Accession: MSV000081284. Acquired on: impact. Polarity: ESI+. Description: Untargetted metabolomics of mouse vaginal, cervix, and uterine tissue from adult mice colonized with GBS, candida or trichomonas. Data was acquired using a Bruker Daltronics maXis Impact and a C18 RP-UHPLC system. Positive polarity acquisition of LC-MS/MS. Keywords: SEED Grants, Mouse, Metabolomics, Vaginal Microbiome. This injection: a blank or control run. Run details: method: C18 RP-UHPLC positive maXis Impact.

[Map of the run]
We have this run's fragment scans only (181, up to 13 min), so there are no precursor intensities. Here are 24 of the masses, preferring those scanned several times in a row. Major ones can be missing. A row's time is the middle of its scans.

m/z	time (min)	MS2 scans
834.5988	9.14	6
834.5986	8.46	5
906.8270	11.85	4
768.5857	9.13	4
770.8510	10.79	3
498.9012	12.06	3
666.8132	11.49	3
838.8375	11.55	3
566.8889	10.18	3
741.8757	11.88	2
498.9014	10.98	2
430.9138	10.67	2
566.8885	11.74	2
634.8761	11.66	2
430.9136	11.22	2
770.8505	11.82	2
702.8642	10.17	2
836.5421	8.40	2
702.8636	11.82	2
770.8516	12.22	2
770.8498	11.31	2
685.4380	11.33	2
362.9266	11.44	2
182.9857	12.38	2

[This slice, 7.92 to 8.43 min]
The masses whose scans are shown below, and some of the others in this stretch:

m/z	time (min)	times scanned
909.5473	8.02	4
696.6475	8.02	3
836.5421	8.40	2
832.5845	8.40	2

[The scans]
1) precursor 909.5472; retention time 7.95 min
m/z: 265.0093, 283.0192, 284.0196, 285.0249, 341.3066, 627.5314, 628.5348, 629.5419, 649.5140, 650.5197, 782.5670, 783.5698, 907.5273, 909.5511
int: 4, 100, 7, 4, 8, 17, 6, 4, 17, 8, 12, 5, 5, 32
C47H83NaO13P+; most likely C47H83O13P as [M+Na]+. No structure assigned. Likely class: Glycerophospholipids.
Peaks:
909.5511 precursor
341.3066 C21H41O3+
283.0192 C6H13NaO9P+

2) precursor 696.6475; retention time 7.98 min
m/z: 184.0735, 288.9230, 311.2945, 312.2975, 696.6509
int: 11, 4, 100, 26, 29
Best ion formula, uncertain: C43H86NO5+.
Peaks:
696.6509 precursor
311.2945 C20H39O2+
Chance of each structure for C43H86NO5 [M]+:
2-hydroxyethyl-methyl-bis(2-octadecanoyloxyethyl)azanium, CCCCCCCCCCCCCCCCCC(=O)OCC[N+](C)(CCO)CCOC(=O)CCCCCCCCCCCCCCCCC: 48%
not listed: 52%

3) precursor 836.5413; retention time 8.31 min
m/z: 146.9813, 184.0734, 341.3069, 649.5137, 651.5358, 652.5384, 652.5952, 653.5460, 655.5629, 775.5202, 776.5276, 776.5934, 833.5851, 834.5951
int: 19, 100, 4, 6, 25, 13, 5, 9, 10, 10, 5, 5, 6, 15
Lipid PS 40:6 (C46H78NO10P, [M+H]+); chains and positions are not fixed. A better scan would help confirm this.
Peaks:
776.5276 C44H75NO8P+ (loss of C2H4O2)
341.3069 C21H41O3+
184.0734 C5H15NO4P+

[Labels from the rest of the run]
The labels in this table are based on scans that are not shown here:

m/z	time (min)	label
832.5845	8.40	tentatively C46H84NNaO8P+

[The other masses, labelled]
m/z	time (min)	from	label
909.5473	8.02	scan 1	probably C47H83O13P [M+Na]+
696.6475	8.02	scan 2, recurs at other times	tentatively C43H86NO5+ (perhaps background, or a peak's tail)
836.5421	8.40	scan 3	likely PS 40:6, C46H78NO10P [M+H]+